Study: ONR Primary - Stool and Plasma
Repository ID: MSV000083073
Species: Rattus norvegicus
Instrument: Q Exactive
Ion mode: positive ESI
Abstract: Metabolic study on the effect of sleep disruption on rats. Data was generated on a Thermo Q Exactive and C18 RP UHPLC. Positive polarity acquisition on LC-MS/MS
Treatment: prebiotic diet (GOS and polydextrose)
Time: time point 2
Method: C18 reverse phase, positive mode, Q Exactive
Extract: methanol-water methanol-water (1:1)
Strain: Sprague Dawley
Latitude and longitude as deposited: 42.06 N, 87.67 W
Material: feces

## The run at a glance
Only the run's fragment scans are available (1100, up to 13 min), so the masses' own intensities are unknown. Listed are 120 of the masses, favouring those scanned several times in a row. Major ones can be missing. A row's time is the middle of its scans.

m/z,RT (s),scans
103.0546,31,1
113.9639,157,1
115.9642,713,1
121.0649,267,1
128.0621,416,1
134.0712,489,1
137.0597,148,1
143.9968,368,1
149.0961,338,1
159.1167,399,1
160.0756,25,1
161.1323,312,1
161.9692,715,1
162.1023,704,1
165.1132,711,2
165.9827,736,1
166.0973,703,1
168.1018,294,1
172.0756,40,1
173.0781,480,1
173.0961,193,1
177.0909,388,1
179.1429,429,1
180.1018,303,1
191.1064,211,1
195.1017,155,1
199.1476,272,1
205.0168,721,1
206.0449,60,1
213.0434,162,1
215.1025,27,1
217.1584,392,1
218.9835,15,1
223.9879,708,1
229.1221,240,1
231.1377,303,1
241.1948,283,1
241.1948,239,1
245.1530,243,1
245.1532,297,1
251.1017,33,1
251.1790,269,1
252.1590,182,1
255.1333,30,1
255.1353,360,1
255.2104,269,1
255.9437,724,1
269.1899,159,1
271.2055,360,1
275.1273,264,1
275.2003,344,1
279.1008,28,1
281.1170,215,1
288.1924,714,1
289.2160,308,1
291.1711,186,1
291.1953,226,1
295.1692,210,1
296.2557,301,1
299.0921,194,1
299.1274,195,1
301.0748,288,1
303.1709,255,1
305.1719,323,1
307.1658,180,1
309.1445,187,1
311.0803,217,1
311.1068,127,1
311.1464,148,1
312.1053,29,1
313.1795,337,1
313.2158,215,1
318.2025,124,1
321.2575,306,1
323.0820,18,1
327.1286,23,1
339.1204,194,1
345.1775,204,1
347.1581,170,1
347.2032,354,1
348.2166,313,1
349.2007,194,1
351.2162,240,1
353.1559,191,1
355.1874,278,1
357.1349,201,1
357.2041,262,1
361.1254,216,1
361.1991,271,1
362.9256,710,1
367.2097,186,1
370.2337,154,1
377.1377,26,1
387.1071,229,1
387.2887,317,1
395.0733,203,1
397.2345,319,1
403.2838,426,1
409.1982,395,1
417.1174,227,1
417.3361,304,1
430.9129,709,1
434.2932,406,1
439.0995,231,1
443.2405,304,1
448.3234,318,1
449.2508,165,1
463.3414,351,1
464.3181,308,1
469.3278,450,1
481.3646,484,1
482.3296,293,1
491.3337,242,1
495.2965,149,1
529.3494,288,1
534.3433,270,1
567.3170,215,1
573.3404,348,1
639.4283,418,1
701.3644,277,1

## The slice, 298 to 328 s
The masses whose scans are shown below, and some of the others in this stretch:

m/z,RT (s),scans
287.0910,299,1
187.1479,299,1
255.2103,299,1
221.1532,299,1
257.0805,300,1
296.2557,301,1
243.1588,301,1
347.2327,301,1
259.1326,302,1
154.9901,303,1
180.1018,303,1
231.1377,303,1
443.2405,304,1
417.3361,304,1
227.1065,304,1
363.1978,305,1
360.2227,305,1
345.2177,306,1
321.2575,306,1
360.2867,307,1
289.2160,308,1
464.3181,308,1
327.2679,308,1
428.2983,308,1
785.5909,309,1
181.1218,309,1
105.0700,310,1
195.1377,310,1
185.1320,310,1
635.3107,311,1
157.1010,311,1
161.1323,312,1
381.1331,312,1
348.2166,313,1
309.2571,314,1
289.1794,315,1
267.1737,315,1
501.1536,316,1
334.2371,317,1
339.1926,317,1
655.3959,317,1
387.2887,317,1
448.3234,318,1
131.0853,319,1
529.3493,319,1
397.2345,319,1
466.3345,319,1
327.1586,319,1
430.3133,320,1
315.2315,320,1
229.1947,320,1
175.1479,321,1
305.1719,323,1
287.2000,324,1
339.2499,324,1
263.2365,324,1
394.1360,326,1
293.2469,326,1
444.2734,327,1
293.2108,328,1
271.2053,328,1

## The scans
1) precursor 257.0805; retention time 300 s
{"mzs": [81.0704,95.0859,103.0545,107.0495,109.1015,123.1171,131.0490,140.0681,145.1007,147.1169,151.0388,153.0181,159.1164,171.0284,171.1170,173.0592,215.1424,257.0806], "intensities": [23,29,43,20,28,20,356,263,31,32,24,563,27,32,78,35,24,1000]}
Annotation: Ion C15H13O4+, likely [M+H]+ of C15H12O4; structure open. Confidence 0.94.
Annotated peaks:
103.0545 C8H7+
131.0490 C9H7O+
151.0388 C8H7O3+
153.0181 C7H5O4+
173.0592 C11H9O2+ (C4H4O2 lost)
257.0806 C15H13O4+ precursor
Candidates for C15H12O4 [M+H]+, with the chance of each:
O=C1CC(=C2C=CCC=C2)Oc2cc(O)cc(O)c21 (in silico) (10%)
Pinocembrin chalcone, O=C(C=Cc1ccccc1)c1c(O)cc(O)cc1O (7%)
none of these (83%)

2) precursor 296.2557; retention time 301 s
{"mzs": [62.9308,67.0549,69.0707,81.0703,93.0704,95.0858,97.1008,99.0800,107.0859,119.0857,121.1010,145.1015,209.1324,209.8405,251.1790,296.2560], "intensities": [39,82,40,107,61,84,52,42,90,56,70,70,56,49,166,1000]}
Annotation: Composition C16H35NNaO2+; not identified further. This ion alone may not settle the call. Confidence 0.95.
Annotated peaks:
67.0549 C5H7+
69.0707 C5H9+
81.0703 C6H9+
93.0704 C7H9+
95.0858 C7H11+
97.1008 C7H13+
99.0800 C6H11O+
107.0859 C8H11+
121.1010 C9H13+
296.2560 C16H35NNaO2+ precursor

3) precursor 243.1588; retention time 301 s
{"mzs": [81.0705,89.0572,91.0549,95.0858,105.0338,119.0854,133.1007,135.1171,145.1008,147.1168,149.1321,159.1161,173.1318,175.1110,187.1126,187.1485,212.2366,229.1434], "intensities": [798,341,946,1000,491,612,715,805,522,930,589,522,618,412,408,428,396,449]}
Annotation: Ion C13H23O4+, likely [M+H]+ of C13H22O4; structure open. Confidence 0.77.
Annotated peaks:
81.0705 C6H9+
91.0549 C7H7+
95.0858 C7H11+
105.0338 C7H5O+
119.0854 C9H11+
133.1007 C10H13+
135.1171 C10H15+
145.1008 C11H13+
147.1168 C11H15+
149.1321 C11H17+ (C2H6O4 lost)
159.1161 C12H15+
175.1110 C12H15O+
229.1434 C12H21O4+ (CH2 lost)

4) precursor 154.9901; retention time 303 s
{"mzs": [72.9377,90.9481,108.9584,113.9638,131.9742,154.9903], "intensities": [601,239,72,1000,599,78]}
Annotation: Likely inorganic or metal-containing ion. Confidence 0.80.

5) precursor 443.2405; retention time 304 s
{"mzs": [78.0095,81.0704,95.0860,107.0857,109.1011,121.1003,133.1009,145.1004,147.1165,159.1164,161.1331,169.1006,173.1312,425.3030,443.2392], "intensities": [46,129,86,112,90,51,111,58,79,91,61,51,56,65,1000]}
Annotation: Ion formula probably C24H36NaO6+. A better scan would help confirm this. Confidence 0.73.
Annotated peaks:
81.0704 C6H9+
95.0860 C7H11+
107.0857 C8H11+
109.1011 C8H13+
121.1003 C9H13+
133.1009 C10H13+
145.1004 C11H13+
147.1165 C11H15+
159.1164 C12H15+
161.1331 C12H17+
169.1006 C13H13+
443.2392 C24H36NaO6+ precursor

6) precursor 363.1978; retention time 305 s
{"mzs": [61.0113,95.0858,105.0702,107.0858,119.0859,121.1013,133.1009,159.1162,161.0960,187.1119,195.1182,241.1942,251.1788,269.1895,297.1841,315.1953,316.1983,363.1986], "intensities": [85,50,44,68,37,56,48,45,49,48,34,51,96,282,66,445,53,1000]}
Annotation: Mass differences fit CH4S to 315.1953. Low-mass fragments fit 133.1009 C10H13+, 121.1013 C9H13+, 119.0859 C9H11+, 107.0858 C8H11+, 105.0702 C8H9+, 95.0858 C7H11+. Formula candidates: C21H31O3S+, score 0.38.

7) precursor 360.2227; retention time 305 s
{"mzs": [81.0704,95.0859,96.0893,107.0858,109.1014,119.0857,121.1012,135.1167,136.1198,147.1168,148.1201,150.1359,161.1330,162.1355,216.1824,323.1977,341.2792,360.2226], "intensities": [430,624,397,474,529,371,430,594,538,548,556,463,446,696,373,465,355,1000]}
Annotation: Ion formula probably C20H32NaO4+. What was isolated is the M+1 isotope of that ion. Confidence 0.50.

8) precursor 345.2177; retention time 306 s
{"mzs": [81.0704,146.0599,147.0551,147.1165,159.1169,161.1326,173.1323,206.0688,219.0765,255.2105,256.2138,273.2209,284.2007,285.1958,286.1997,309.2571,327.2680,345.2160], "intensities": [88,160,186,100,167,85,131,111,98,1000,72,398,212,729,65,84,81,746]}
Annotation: Ion C20H29N2O3+, likely [M+H]+ of C20H28N2O3; structure open. A better scan would help confirm this. Confidence 0.78.
Annotated peaks:
81.0704 C6H9+
146.0599 C9H8NO+
147.0551 C8H7N2O+
147.1165 C11H15+
159.1169 C12H15+
161.1326 C12H17+
173.1323 C13H17+
206.0688 C10H10N2O3+•
219.0765 C11H11N2O3+
255.2105 C19H27+ (CH2N2O3 lost)
273.2209 C19H29O+ (CN2O2 lost)
284.2007 C19H26NO+ (CH3NO2 lost)
285.1958 C18H25N2O+ (C2H4O2 lost)
345.2160 C20H29N2O3+ precursor

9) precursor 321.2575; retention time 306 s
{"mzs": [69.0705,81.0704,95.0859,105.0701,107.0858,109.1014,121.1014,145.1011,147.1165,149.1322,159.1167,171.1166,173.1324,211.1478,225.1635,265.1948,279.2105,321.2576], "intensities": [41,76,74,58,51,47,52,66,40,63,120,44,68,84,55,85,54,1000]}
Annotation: Ion formula probably C24H33+. A better scan would help confirm this. Confidence 0.85.
Annotated peaks:
69.0705 C5H9+
81.0704 C6H9+
95.0859 C7H11+
105.0701 C8H9+
107.0858 C8H11+
109.1014 C8H13+
121.1014 C9H13+
145.1011 C11H13+
147.1165 C11H15+
149.1322 C11H17+
159.1167 C12H15+
171.1166 C13H15+
173.1324 C13H17+
211.1478 C16H19+
225.1635 C17H21+ (C7H12 lost)
265.1948 C20H25+ (C4H8 lost)
279.2105 C21H27+ (C3H6 lost)
321.2576 C24H33+ precursor
Candidates for C24H36O2 [M+H-2H2O]+, with the chance of each:
CC12CCC(O)CC1=CC(O)C1C2CCC2(C)C(C3=CCCC3)CCC12 (26%)
CC#CC(C)(O)C1CCC2C3CC=C4CC(O)CCC4(C)C3CCC21C (5%)
CC12CCC(C3=CCCC3)CC1=CC(O)C1C2CCC2(C)C(O)CCC12 (5%)
C=CCC1(O)CC2C3CC=C4CC(O)CCC4(C)C3CCC2(C)C1=CC (3%)
none of these (61%)

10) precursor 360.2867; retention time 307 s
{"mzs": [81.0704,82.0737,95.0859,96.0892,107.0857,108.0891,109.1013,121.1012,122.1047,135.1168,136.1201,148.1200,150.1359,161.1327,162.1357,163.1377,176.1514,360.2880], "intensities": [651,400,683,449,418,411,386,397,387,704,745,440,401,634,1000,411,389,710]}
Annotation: Low-mass fragments fit 135.1168 C10H15+, 121.1012 C9H13+, 109.1013 C8H13+, 107.0857 C8H11+, 95.0859 C7H11+, 81.0704 C6H9+.

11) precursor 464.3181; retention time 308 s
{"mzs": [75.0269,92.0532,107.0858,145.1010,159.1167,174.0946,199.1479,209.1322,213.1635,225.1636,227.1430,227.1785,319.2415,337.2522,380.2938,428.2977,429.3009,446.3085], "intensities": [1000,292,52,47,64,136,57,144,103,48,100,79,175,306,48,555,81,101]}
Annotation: [M+H-H2O]+ of C27H47NO4S; best candidate, uncertain: CSCCNC(=O)CCC(C)C1CCC2C3C(O)CC4CC(O)CCC4(C)C3CC(O)C12C. Confidence 0.58.
Annotated peaks:
75.0269 C3H7S+
92.0532 C3H10NS+
107.0858 C8H11+
145.1010 C11H13+
159.1167 C12H15+
174.0946 C8H16NOS+
199.1479 C15H19+
209.1322 C16H17+
213.1635 C16H21+
225.1636 C17H21+
227.1430 C16H19O+
227.1785 C17H23+
319.2415 C24H31+
337.2522 C24H33O+
380.2938 C26H38NO+
428.2977 C27H42NOS+ (2 H2O lost)
446.3085 C27H44NO2S+ (H2O lost)
Candidates for C27H47NO4S [M+H-H2O]+, with the chance of each:
CSCCNC(=O)CCC(C)C1CCC2C3C(O)CC4CC(O)CCC4(C)C3CC(O)C12C (58%)
CSCCNC(=O)CCC(C)C1CCC2C3C(O)C(O)C4CC(O)CCC4(C)C3CCC12C (9%)
none of these (33%)

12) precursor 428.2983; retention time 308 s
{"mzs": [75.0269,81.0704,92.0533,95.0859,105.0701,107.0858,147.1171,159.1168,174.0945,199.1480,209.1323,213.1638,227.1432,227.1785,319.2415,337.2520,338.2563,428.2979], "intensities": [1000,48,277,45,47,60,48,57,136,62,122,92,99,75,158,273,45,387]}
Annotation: Ion formula probably C27H42NOS+. Confidence 0.51.
Annotated peaks:
75.0269 C3H7S+
81.0704 C6H9+
92.0533 C3H10NS+
95.0859 C7H11+
105.0701 C8H9+
107.0858 C8H11+
147.1171 C11H15+
159.1168 C12H15+
174.0945 C8H16NOS+
199.1480 C15H19+
209.1323 C16H17+
213.1638 C16H21+
227.1432 C16H19O+
319.2415 C24H31+
337.2520 C24H33O+ (C3H9NS lost)
428.2979 C27H42NOS+ precursor
Candidates for C27H45NO3S [M+H-2H2O]+, with the chance of each:
CSCCNC(=O)CCC(C)C1CCC2C3C=CC4CC(O)CCC4(C)C3CC(O)C12C (in silico) (19%)
none of these (81%)

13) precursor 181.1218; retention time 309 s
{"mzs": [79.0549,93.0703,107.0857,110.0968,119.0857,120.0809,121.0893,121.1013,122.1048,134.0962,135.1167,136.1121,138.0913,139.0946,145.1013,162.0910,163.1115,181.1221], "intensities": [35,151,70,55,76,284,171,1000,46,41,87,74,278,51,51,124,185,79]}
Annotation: Mass differences fit H2O to 163.1115, C2H4O2 to 121.1013. Formula candidates: C11H17O2+, score 0.89. Under C11H17O2+: assigned ions: 163.1115 C11H15O+, 145.1013 C11H13+, 135.1167 C10H15+, 121.1013 C9H13+, 119.0857 C9H11+, 107.0857 C8H11+, 93.0703 C7H9+.

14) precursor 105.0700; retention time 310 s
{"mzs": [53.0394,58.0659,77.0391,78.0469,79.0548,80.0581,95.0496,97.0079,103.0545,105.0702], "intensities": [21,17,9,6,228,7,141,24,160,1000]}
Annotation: Composition C8H9+; not identified further.

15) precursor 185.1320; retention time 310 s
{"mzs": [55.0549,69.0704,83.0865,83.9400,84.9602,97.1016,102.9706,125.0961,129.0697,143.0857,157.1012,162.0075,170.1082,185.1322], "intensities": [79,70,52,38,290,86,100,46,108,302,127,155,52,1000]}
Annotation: Ion formula probably C14H17+. Confidence 0.85.
Annotated peaks:
55.0549 C4H7+
69.0704 C5H9+
83.0865 C6H11+
97.1016 C7H13+ (C7H4 lost)
129.0697 C10H9+ (C4H8 lost)
143.0857 C11H11+ (C3H6 lost)
157.1012 C12H13+ (C2H4 lost)
170.1082 C13H14+•
185.1322 C14H17+ precursor

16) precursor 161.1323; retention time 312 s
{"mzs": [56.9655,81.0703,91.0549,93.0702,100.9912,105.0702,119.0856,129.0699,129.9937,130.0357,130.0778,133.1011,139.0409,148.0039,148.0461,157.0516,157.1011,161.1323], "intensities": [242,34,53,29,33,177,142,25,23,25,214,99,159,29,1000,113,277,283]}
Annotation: Ion formula probably C12H17+. Much of the strong signal is not assigned to this ion.

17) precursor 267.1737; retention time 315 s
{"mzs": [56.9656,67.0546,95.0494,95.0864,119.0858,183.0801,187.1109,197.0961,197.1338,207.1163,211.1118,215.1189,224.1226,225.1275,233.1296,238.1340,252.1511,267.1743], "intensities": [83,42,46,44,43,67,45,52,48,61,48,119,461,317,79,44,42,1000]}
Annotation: Mass differences fit C3H6 to 225.1275, C4H8 to 211.1118. Low-mass fragments fit 119.0858 C9H11+, 95.0494 C6H7O+, 67.0546 C5H7+.

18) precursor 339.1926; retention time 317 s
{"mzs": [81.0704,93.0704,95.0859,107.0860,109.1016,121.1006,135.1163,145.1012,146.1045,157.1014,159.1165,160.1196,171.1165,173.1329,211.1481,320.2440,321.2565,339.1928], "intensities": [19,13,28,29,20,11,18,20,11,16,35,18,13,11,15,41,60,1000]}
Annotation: Ion C20H28NaO3+, likely [M+Na]+ of C20H28O3; structure open. Confidence 0.86.
Annotated peaks:
81.0704 C6H9+
93.0704 C7H9+
95.0859 C7H11+
107.0860 C8H11+
109.1016 C8H13+
121.1006 C9H13+
135.1163 C10H15+
145.1012 C11H13+
157.1014 C12H13+
159.1165 C12H15+
171.1165 C13H15+
173.1329 C13H17+
211.1481 C16H19+
339.1928 C20H28NaO3+ precursor

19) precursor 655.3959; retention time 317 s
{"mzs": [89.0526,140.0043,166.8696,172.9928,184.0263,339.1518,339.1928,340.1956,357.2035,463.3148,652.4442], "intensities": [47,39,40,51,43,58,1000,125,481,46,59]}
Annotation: Elutes with scan 18, and the two masses fit one molecule, C20H28O3, as [M+Na]+ there and [2M+Na]+ here. From this scan alone: Formula candidates: C38H59N2O3S2+, score 0.15.

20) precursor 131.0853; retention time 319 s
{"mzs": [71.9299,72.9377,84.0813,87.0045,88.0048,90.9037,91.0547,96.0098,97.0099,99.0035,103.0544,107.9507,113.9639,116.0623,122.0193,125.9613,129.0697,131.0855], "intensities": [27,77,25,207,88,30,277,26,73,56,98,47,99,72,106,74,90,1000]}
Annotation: Ion formula probably C10H11+.

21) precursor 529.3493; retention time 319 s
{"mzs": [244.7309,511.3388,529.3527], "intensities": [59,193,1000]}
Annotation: Ion formula probably C30H50NaO6+. A better scan would help confirm this. Confidence 0.82.
Annotated peaks:
511.3388 C30H48NaO5+ (H2O lost)
529.3527 C30H50NaO6+ precursor

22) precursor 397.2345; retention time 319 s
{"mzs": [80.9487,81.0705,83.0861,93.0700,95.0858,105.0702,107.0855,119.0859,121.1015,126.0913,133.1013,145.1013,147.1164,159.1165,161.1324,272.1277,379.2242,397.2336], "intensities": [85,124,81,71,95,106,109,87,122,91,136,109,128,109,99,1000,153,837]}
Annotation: Ion formula probably C23H34NaO4+. This ion alone may not settle the call. Confidence 0.74.
Annotated peaks:
81.0705 C6H9+
83.0861 C6H11+
93.0700 C7H9+
95.0858 C7H11+
105.0702 C8H9+
107.0855 C8H11+
119.0859 C9H11+
121.1015 C9H13+
133.1013 C10H13+
145.1013 C11H13+
147.1164 C11H15+
159.1165 C12H15+
161.1324 C12H17+
379.2242 C23H32NaO3+ (H2O lost)
397.2336 C23H34NaO4+ precursor

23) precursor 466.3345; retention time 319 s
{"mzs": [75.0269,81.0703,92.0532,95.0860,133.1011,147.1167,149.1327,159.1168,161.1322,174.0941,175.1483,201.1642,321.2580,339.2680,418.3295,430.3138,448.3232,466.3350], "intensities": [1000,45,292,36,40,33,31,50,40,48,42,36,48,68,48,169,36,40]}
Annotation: [M+H]+ of C27H47NO3S; a weak lead is CSCCNC(=O)CCC(C)C1CCC2C3CCC4CC(O)CCC4(C)C3CC(O)C12C or something close to it. Confidence 0.52.
Annotated peaks:
75.0269 C3H7S+
81.0703 C6H9+
92.0532 C3H10NS+
133.1011 C10H13+
159.1168 C12H15+
161.1322 C12H17+
174.0941 C8H16NOS+
175.1483 C13H19+
321.2580 C24H33+
339.2680 C24H35O+
430.3138 C27H44NOS+ (2 H2O lost)
466.3350 C27H48NO3S+ precursor
Candidates for C27H47NO3S [M+H]+, with the chance of each:
CSCCNC(=O)CCC(C)C1CCC2C3CCC4CC(O)CCC4(C)C3CC(O)C12C (32%)
CSCCNC(=O)CCC(C)C1CCC2C3C(O)CC4CC(O)CCC4(C)C3CCC12C (19%)
none of these (49%)

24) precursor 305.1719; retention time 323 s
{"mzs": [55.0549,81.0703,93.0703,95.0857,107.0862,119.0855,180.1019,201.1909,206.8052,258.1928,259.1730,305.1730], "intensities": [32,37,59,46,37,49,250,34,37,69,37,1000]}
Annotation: Ion formula probably C16H26NaO4+. This ion alone may not settle the call.

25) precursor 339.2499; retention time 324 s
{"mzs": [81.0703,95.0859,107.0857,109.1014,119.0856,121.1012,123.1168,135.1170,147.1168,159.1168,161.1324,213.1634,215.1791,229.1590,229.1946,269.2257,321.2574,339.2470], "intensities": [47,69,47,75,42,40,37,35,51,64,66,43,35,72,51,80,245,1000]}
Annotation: Low-mass fragments fit 135.1170 C10H15+, 123.1168 C9H15+, 121.1012 C9H13+, 119.0856 C9H11+, 109.1014 C8H13+, 107.0857 C8H11+, 95.0859 C7H11+, 81.0703 C6H9+.

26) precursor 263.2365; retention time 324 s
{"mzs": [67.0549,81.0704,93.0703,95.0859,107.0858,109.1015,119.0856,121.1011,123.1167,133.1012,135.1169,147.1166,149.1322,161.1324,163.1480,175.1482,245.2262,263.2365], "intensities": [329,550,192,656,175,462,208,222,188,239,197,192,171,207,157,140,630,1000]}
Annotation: Composition C18H31O+; not identified further. Confidence 1.00. Class: Fatty Acyls.
Annotated peaks:
67.0549 C5H7+
81.0704 C6H9+
93.0703 C7H9+
95.0859 C7H11+
107.0858 C8H11+
109.1015 C8H13+
119.0856 C9H11+
121.1011 C9H13+
123.1167 C9H15+
133.1012 C10H13+
135.1169 C10H15+
147.1166 C11H15+
149.1322 C11H17+
161.1324 C12H17+
163.1480 C12H19+
175.1482 C13H19+ (C5H12O lost)
245.2262 C18H29+ (H2O lost)
263.2365 C18H31O+ precursor

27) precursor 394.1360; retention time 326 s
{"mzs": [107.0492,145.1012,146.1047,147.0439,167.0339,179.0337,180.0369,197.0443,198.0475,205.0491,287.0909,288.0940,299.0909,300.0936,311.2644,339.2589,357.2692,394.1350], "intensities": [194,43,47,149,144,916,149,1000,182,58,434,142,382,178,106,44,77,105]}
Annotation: [M+H]+ of C23H20O6; a weak lead is methylphelligrin A, COc1cc2c(c(O)c1Cc1ccccc1O)C(=O)CC(c1ccc(O)cc1)O2 or something close to it. What was isolated is the M+1 isotope of that ion. Confidence 0.50.

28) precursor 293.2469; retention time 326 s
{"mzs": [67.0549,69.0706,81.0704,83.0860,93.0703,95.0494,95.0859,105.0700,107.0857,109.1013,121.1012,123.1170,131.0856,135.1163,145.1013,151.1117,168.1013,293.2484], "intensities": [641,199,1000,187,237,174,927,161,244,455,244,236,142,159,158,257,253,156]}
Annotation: A weak lead: FA 18:3 methyl ester, C19H32O2, [M+H]+. Confidence 0.58.
Annotated peaks:
67.0549 C5H7+
69.0706 C5H9+
81.0704 C6H9+
83.0860 C6H11+
93.0703 C7H9+
95.0494 C6H7O+
95.0859 C7H11+
105.0700 C8H9+
107.0857 C8H11+
109.1013 C8H13+
121.1012 C9H13+
123.1170 C9H15+
131.0856 C10H11+
135.1163 C10H15+
145.1013 C11H13+
151.1117 C10H15O+
293.2484 C19H33O2+ precursor

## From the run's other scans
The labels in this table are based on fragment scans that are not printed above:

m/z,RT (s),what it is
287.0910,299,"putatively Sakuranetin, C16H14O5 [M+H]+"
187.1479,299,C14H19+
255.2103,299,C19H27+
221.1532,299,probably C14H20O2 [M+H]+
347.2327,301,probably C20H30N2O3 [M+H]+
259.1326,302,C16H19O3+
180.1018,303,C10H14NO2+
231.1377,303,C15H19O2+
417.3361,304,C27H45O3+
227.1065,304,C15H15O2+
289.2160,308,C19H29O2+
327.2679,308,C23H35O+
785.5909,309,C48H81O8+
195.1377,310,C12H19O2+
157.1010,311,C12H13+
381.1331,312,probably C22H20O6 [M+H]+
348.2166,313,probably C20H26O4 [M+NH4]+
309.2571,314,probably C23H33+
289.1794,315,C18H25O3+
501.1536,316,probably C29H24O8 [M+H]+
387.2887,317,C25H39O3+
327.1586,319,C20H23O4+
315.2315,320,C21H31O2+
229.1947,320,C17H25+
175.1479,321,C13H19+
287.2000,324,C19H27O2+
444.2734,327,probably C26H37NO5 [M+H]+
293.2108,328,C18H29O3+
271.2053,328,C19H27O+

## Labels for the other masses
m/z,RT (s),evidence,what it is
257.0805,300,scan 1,probably C15H12O4 [M+H]+
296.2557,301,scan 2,probably C16H35NNaO2+
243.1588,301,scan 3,probably C13H22O4 [M+H]+
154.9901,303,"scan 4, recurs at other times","probably an inorganic or metal-containing ion (perhaps background, or a peak's tail)"
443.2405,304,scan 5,tentatively C24H36NaO6+
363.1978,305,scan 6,not assigned
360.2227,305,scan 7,perhaps an isotope peak of C20H32NaO4+
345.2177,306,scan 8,probably C20H28N2O3 [M+H]+
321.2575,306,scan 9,tentatively C24H33+
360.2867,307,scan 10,not assigned
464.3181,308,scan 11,"tentatively CSCCNC(=O)CCC(C)C1CCC2C3C(O)CC4CC(O)CCC4(C)C3CC(O)C12C, C27H47NO4S [M+H-H2O]+"
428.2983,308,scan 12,tentatively C27H42NOS+
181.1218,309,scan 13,not assigned
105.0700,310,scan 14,probably C8H9+
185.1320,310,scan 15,tentatively C14H17+
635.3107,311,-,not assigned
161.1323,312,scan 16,tentatively C12H17+ (the spectrum may be mixed)
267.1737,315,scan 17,not assigned
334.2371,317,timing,probably [M+NH4]+ of the molecule that gives 339.1926 (C20H28O3)
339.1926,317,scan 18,probably C20H28O3 [M+Na]+
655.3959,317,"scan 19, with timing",probably [2M+Na]+ of the molecule that gives 339.1926 (C20H28O3)
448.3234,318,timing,probably [M+H-H2O]+ of the molecule that gives 466.3345 (C27H47NO3S)
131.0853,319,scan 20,tentatively C10H11+
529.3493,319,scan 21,tentatively C30H50NaO6+
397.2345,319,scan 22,tentatively C23H34NaO4+
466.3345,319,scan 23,"tentatively CSCCNC(=O)CCC(C)C1CCC2C3CCC4CC(O)CCC4(C)C3CC(O)C12C or an isomer, C27H47NO3S [M+H]+"
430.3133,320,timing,probably [M+H-2H2O]+ of the molecule that gives 466.3345 (C27H47NO3S)
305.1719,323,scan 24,tentatively C16H26NaO4+
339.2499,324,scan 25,not assigned
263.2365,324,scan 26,C18H31O+
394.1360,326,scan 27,perhaps an isotope peak of C23H21O6+
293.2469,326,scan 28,"tentatively FA 18:3 methyl ester, C19H32O2 [M+H]+"

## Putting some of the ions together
- At 317 s, 3 masses probably come from one molecule, C20H28O3: 339.1926 [M+Na]+, 334.2371 [M+NH4]+ and 655.3959 [2M+Na]+.
- At 319 s, 3 masses probably come from one molecule, tentatively CSCCNC(=O)CCC(C)C1CCC2C3CCC4CC(O)CCC4(C)C3CC(O)C12C or an isomer (C27H47NO3S): 466.3345 [M+H]+, 448.3234 [M+H-H2O]+ and 430.3133 [M+H-2H2O]+.